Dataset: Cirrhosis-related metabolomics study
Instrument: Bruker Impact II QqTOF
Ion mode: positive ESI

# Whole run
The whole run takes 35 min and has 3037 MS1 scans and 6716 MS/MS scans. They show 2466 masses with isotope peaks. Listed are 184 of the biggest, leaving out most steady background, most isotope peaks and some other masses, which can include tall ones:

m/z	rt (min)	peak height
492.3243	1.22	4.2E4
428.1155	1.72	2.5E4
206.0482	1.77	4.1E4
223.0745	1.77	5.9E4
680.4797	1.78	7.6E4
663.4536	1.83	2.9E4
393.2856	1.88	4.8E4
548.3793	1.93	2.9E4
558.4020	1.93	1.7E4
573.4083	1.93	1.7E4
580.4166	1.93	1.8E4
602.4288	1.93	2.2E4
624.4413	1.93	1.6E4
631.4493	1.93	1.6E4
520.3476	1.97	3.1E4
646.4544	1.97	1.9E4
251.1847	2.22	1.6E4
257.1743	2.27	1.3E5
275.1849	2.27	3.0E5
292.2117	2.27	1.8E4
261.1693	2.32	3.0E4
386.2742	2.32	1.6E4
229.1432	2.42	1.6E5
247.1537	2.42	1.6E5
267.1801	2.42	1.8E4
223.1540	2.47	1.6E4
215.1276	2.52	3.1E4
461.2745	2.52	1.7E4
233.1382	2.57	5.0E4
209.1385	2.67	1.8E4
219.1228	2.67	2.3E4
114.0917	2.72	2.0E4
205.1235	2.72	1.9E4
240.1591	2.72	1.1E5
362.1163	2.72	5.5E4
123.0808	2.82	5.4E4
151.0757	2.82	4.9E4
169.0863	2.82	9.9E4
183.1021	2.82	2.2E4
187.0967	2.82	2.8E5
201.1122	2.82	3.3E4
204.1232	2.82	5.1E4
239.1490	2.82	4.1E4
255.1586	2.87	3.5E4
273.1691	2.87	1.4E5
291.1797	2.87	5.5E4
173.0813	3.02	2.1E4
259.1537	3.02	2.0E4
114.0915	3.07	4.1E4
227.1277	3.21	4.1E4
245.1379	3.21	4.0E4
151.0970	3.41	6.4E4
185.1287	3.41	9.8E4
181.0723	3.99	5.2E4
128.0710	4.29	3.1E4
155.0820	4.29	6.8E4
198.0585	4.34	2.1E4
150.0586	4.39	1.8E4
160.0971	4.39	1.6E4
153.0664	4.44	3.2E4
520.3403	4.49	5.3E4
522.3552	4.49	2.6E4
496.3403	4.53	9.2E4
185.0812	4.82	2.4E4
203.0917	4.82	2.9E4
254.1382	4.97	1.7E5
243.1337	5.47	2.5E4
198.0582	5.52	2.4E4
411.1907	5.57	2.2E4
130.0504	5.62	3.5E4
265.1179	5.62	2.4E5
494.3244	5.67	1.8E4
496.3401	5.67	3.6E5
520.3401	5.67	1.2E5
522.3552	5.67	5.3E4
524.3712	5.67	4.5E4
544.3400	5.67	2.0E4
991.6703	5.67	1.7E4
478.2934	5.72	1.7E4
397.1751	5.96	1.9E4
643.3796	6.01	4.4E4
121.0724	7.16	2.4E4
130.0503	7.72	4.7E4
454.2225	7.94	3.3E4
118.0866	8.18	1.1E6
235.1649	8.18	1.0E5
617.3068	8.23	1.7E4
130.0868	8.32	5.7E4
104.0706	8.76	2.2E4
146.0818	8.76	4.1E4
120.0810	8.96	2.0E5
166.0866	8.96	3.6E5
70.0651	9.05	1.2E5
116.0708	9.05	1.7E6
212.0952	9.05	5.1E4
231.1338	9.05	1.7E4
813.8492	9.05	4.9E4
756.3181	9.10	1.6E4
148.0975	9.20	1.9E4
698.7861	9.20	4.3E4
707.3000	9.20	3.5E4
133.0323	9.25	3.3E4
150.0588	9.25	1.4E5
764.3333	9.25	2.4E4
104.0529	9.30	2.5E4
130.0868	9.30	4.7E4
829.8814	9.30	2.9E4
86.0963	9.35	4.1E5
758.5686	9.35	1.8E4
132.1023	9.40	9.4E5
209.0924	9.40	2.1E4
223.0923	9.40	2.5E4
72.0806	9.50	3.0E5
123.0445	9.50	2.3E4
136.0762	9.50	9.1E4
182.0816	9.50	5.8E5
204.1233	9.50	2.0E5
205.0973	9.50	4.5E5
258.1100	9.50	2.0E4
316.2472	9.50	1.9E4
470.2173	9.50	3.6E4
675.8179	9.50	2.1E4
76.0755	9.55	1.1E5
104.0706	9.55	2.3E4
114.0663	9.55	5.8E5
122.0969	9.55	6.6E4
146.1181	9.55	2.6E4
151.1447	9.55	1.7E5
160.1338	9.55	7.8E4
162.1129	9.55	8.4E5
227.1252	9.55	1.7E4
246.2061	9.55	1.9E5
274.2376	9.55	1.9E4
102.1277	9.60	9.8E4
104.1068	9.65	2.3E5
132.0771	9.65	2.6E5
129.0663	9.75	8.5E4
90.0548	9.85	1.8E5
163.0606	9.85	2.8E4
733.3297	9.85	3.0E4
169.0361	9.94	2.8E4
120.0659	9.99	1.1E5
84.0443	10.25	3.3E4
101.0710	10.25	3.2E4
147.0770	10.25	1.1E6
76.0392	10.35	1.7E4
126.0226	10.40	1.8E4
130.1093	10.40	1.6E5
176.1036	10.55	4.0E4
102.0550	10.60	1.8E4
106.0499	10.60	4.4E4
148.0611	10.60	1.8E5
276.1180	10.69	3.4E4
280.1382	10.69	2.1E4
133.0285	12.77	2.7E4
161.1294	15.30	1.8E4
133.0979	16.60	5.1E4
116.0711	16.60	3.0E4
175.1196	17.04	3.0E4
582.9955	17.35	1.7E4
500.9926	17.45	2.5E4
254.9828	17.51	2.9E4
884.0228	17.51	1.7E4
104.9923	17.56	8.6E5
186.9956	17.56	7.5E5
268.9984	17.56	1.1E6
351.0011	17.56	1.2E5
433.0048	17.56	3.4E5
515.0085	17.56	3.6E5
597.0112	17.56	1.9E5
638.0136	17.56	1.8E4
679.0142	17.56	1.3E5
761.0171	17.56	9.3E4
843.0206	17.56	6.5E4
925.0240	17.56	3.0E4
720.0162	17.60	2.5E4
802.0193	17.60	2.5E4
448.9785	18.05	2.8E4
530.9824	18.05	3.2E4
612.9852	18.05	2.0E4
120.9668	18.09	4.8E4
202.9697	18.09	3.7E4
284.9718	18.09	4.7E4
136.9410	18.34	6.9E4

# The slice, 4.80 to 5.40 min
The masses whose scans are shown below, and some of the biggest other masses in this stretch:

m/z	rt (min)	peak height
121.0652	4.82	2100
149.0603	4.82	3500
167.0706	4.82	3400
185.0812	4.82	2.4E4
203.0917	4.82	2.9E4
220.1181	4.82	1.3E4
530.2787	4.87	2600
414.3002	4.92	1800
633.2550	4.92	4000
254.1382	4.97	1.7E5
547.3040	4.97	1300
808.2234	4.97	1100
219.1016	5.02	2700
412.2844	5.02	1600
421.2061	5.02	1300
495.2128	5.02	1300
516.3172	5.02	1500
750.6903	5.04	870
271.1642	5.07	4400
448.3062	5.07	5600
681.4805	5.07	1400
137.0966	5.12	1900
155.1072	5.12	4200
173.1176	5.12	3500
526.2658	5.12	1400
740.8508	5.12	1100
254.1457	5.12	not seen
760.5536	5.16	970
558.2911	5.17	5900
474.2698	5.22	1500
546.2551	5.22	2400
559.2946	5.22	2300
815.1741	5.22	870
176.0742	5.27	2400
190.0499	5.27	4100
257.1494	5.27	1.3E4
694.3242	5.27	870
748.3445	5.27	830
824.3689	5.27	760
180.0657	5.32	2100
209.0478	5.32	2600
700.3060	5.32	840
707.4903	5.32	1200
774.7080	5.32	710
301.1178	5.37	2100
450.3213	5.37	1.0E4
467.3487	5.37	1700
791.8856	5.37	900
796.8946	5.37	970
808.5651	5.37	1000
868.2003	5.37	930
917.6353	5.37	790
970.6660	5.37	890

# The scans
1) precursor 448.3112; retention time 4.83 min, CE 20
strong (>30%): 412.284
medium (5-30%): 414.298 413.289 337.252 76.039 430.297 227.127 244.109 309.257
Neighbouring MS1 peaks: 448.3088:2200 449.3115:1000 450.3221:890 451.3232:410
Composition C26H42NO5+; not identified further.
Possible structures for C26H43NO6 [M+H-H2O]+ (probability):
CC(CCC(=O)NCC(=O)O)C1CCC2C3CC(O)C4CC(O)CCC4(C)C3CC(O)C12C (0.10)
glycocholic acid, CC(CCC(=O)NCC(=O)O)C1CCC2C3C(O)CC4CC(O)CCC4(C)C3CC(O)C12C (0.08)
not listed (0.82)
Peak assignments:
76.039 C2H6NO2+
227.127 C12H19O4+
309.257 C23H33+
337.252 C24H33O+
412.284 C26H38NO3+ (2 H2O lost)
430.297 C26H40NO4+ (H2O lost)

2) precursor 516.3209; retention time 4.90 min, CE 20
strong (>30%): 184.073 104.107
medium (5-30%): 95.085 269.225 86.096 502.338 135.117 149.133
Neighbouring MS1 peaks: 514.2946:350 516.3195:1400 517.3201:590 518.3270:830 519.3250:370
Small ions: 104.107 C5H14NO+, 86.096 C5H12N+. Often a marker: 104.107 (choline); isomers are possible. Candidate ion formulas, none certain: C24H52ClNO6P+, score 0.10. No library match.

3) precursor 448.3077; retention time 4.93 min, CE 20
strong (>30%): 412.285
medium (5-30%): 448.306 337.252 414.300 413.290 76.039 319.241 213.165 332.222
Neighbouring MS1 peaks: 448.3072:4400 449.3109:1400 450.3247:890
Composition C26H42NO5+; not identified further.
Possible structures for C26H43NO6 [M+H-H2O]+ (probability):
CC(CCC(=O)NCC(=O)O)C1CCC2C3CC(O)C4CC(O)CCC4(C)C3CC(O)C12C (0.10)
glycocholic acid, CC(CCC(=O)NCC(=O)O)C1CCC2C3C(O)CC4CC(O)CCC4(C)C3CC(O)C12C (0.08)
not listed (0.82)
Peak assignments:
76.039 C2H6NO2+
213.165 C16H21+
319.241 C24H31+
332.222 C20H30NO3+
337.252 C24H33O+
412.285 C26H38NO3+ (2 H2O lost)
448.306 precursor

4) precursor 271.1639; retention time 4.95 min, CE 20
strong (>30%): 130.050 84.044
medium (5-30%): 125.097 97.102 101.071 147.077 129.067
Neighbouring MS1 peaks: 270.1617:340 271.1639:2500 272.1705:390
C13H23N2O4+; most likely C13H22N2O4 as [M+H]+. No structure assigned.
Peak assignments:
84.044 C4H6NO+
97.102 C7H13+
101.071 C4H9N2O+
125.097 C8H13O+
129.067 C5H9N2O2+
130.050 C5H8NO3+
147.077 C5H11N2O3+

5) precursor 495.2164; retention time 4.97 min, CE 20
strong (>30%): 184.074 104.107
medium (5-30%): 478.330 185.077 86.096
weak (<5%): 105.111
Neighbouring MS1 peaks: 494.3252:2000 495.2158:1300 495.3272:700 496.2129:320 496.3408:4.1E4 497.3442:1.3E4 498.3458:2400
Small ions: 104.107 C5H14NO+, 86.096 C5H12N+. Often a marker: 104.107 (choline); isomers are possible. Formula: undetermined. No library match.

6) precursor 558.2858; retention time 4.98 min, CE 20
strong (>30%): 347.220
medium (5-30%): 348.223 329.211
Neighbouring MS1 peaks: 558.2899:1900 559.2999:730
C27H44NO11+; most likely C27H40O11 as [M+NH4]+. No structure assigned. This scan alone may not settle the call.
Peak assignments:
329.211 C21H29O3+
347.220 C21H31O4+

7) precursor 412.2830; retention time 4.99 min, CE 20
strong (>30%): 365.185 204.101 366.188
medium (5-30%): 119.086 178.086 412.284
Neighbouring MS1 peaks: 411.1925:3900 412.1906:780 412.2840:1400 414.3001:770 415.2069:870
Appears at about the same time as scan 1, whose fragments include this mass, so it may be a piece broken off in the ion source. Going by this scan only: Composition C26H38NO3+; not identified further. May be an in-source fragment.

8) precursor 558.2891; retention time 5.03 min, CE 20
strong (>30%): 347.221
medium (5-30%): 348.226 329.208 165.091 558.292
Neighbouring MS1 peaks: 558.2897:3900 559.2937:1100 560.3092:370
C27H44NO11+; most likely C27H40O11 as [M+NH4]+. No structure assigned. This scan alone may not settle the call.
Peak assignments:
165.091 C10H13O2+
347.221 C21H31O4+
558.292 precursor

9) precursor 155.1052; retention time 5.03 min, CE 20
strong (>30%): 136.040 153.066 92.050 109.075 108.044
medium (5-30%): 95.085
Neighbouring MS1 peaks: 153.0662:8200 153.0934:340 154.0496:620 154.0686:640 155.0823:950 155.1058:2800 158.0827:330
Best ion formula, uncertain: C9H15O2+. Another ion of the same compound would help confirm this. Some main peaks are unassigned, so the spectrum may be mixed.

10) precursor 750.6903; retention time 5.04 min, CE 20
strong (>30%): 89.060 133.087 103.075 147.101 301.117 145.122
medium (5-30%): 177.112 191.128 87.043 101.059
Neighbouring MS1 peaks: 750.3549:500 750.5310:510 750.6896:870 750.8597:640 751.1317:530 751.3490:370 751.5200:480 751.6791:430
Small ions: 89.060 C4H9O2+, 87.043 C4H7O2+. Often a marker: 89.060 (polyethylene glycol unit); isomers are possible. Formula: undetermined. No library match. The spectrum may be mixed.

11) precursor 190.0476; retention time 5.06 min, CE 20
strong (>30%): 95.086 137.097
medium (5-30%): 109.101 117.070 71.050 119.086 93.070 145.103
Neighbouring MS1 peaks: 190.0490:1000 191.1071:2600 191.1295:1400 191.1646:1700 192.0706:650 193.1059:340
Composition C10H8NO3+; not identified further. This scan alone may not settle the call. Some main peaks are unassigned, so the spectrum may be mixed.

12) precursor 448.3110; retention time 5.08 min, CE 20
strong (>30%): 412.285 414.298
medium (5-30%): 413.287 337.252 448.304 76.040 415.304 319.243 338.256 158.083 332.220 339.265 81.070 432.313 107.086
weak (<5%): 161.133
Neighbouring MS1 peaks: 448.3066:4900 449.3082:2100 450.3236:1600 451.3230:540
Composition C26H42NO5+; not identified further. Likely class: Steroids and steroid derivatives. This scan alone may not settle the call.
Possible structures for C26H43NO6 [M+H-H2O]+ (probability):
CC(CCC(=O)NCC(=O)O)C1CCC2C3CC(O)C4CC(O)CCC4(C)C3CC(O)C12C (0.09)
glycocholic acid, CC(CCC(=O)NCC(=O)O)C1CCC2C3C(O)CC4CC(O)CCC4(C)C3CC(O)C12C (0.08)
not listed (0.83)
Peak assignments:
76.040 C2H6NO2+
81.070 C6H9+
107.086 C8H11+
158.083 C7H12NO3+
161.133 C12H17+
319.243 C24H31+
332.220 C20H30NO3+
337.252 C24H33O+
412.285 C26H38NO3+ (2 H2O lost)
448.304 precursor

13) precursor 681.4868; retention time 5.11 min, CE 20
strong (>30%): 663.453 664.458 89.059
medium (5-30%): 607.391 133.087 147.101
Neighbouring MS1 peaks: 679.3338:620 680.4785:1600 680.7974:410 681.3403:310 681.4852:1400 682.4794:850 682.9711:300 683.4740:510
Mass differences fit NH3 to 664.458. Small ions: 89.059 C4H9O2+. Often a marker: 89.059 (polyethylene glycol unit); isomers are possible. Candidate ion formulas, none certain: C34H69N2O11+, score 0.10. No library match.

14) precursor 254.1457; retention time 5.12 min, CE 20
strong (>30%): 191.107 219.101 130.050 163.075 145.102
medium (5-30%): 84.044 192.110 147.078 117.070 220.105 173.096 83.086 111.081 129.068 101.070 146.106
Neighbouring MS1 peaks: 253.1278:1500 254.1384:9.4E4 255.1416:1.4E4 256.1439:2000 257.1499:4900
Small ions: 101.070 C4H9N2O+, 83.086 C6H11+. Formula: undetermined. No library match.

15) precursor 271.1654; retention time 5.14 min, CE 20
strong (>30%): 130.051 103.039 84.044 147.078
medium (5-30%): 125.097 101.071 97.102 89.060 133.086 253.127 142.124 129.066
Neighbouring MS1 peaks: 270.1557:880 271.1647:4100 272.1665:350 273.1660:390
A weak lead: FA 8:1 amide of glutamine, C13H22N2O4, [M+H]+.
Peak assignments:
84.044 C4H6NO+
89.060 C4H9O2+
97.102 C7H13+
101.071 C4H9N2O+
103.039 C4H7O3+
125.097 C8H13O+
129.066 C5H9N2O2+
130.051 C5H8NO3+
133.086 C6H13O3+
142.124 C8H16NO+
147.078 C5H11N2O3+

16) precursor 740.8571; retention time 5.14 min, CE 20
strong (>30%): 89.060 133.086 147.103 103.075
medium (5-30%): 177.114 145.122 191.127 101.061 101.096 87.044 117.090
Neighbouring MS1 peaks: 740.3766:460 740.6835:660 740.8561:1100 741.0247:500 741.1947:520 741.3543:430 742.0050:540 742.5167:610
Small ions: 89.060 C4H9O2+, 87.044 C4H7O2+. Often a marker: 89.060 (polyethylene glycol unit); isomers are possible. Formula: undetermined. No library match. The spectrum may be mixed.

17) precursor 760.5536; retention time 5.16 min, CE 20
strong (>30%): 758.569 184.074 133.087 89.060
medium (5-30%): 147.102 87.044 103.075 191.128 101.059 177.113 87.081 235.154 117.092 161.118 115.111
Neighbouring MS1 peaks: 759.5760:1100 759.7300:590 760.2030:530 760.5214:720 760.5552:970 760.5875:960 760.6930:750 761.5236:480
Small ions: 89.060 C4H9O2+, 87.044 C4H7O2+. Often a marker: 89.060 (polyethylene glycol unit); isomers are possible. Formula: undetermined. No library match. The spectrum may be mixed.

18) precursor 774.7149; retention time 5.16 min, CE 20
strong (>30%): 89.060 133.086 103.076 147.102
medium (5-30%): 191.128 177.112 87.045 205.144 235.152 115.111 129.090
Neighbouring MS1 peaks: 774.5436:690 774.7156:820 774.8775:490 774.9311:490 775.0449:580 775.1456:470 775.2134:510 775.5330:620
Small ions: 89.060 C4H9O2+, 87.045 C4H7O2+. Often a marker: 89.060 (polyethylene glycol unit); isomers are possible. Formula: undetermined. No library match. The spectrum may be mixed.

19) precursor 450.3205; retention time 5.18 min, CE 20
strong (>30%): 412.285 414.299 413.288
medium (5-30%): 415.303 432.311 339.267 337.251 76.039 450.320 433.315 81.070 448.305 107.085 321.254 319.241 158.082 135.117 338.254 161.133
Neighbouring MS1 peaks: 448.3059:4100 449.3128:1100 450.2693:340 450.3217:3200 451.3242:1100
Composition C26H44NO5+; not identified further.
Peak assignments:
76.039 C2H6NO2+
81.070 C6H9+
107.085 C8H11+
135.117 C10H15+
158.082 C7H12NO3+
161.133 C12H17+
319.241 C24H31+
337.251 C24H33O+
339.267 C24H35O+
414.299 C26H40NO3+ (2 H2O lost)
432.311 C26H42NO4+ (H2O lost)
450.320 precursor

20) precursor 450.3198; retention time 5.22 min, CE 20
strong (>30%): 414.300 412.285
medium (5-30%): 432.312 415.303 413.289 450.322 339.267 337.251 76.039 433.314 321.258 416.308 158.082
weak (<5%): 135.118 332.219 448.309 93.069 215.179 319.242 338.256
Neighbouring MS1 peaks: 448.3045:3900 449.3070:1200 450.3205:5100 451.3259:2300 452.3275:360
Level 3: C26H43NO5 | [M+H]+ | Glycoursodeoxycholic acid or isomer | CC(CCC(=O)NCC(=O)O)C1CCC2C3C(O)CC4CC(O)CCC4(C)C3CCC12C Could also be Glycohyodeoxycholic acid (CC(CCC(=O)NCC(=O)O)C1CCC2C3CC(O)C4CC(O)CCC4(C)C3CCC12C).
Peak assignments:
76.039 C2H6NO2+
158.082 C7H12NO3+
215.179 C16H23+
321.258 C24H33+
339.267 C24H35O+
414.300 C26H40NO3+ (2 H2O lost)
432.312 C26H42NO4+ (H2O lost)
450.322 precursor

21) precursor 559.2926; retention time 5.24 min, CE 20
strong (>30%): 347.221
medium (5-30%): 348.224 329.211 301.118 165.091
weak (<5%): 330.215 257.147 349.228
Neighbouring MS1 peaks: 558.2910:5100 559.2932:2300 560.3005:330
C27H44NO11+; most likely C27H40O11 as [M+NH4]+. No structure assigned. What was isolated is the M+1 isotope of that ion.

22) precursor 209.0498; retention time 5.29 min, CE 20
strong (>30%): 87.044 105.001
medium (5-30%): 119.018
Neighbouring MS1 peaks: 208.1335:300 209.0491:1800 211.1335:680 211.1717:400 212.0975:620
C7H13O5S+; most likely C7H12O5S as [M+H]+. No structure assigned.
Possible structures for C7H12O5S [M+H]+ (probability):
COC(=O)CCS(=O)CCC(=O)O (in silico) (0.20)
not listed (0.80)
Peak assignments:
87.044 C4H7O2+
105.001 C3H5O2S+
119.018 C4H7O2S+ (C3H6O3 lost)

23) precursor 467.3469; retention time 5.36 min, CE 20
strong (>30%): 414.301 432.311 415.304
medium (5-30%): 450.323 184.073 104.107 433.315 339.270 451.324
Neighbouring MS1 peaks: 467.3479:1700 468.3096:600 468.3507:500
Comes out with scan 20, and the two masses fit one molecule, C26H43NO5, as [M+H]+ there and [M+NH4]+ here. [M+NH4]+ of C26H43NO5: Glycoursodeoxycholic acid, CC(CCC(=O)NCC(=O)O)C1CCC2C3C(O)CC4CC(O)CCC4(C)C3CCC12C, or an isomer much like it.
Peak assignments:
104.107 C5H14NO+
339.270 C24H35O+
414.301 C26H40NO3+ (2 H2O + NH3 lost)
432.311 C26H42NO4+ (H2O + NH3 lost)
450.323 C26H44NO5+ (NH3 lost)

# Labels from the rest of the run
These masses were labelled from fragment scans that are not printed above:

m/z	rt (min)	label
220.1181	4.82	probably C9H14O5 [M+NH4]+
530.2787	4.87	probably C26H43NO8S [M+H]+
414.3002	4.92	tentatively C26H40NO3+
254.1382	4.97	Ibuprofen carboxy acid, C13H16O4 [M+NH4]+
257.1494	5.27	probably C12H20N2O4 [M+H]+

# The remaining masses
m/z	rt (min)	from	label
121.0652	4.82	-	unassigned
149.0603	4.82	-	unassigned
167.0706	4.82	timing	probably [M+H-2H2O]+ of the molecule that gives 220.1181 (C9H14O5)
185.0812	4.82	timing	probably [M+H-H2O]+ of the molecule that gives 220.1181 (C9H14O5)
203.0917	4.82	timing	probably [M+H]+ of the molecule that gives 220.1181 (C9H14O5)
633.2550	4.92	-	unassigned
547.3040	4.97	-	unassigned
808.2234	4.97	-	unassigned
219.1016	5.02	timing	probably [M+H-H2O]+ of the molecule that gives 254.1382 (Ibuprofen carboxy acid)
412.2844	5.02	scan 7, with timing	C26H38NO3+, probably an in-source fragment of the molecule that gives 448.3062 (C26H42NO5+)
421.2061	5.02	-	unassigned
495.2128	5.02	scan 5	unassigned
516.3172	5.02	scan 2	unassigned
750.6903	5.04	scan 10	unassigned
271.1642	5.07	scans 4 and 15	tentatively FA 8:1 amide of glutamine, C13H22N2O4 [M+H]+
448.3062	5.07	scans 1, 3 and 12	C26H42NO5+
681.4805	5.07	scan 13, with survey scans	probably an isotope peak of 680.4787
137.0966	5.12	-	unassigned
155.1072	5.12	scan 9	tentatively C9H15O2+ (the spectrum may be mixed)
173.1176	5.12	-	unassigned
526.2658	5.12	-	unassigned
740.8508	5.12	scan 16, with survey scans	probably an isotope peak of 740.5120
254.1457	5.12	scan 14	unassigned
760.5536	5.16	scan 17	unassigned
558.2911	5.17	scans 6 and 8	probably C27H40O11 [M+NH4]+
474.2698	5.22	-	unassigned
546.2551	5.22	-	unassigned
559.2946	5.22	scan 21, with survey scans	probably an isotope peak of 558.2911
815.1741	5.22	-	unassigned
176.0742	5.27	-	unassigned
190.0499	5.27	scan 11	probably C10H8NO3+ (the spectrum may be mixed)
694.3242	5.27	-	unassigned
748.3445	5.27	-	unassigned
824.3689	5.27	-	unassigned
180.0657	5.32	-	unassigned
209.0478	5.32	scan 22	probably C7H12O5S [M+H]+
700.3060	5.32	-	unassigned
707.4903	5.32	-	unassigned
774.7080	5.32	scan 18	unassigned
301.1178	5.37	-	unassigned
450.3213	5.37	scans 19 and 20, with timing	probably [M+H]+ of the molecule that gives 467.3487 (Glycoursodeoxycholic acid or an isomer)
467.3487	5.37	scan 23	Glycoursodeoxycholic acid or an isomer, C26H43NO5 [M+NH4]+
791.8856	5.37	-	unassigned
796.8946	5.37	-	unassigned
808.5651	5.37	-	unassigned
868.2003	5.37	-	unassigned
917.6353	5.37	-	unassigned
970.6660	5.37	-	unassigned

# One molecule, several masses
- At 4.82 min, 4 masses probably come from one molecule, C9H14O5: 220.1181 [M+NH4]+, 203.0917 [M+H]+, 185.0812 [M+H-H2O]+ and 167.0706 [M+H-2H2O]+.
- At 4.97 min, 2 masses probably come from one molecule, Ibuprofen carboxy acid (C13H16O4): 254.1382 [M+NH4]+ and 219.1016 [M+H-H2O]+.
- At 5.37 min, 2 masses probably come from one molecule, Glycoursodeoxycholic acid or an isomer (C26H43NO5): 467.3487 [M+NH4]+ and 450.3213 [M+H]+.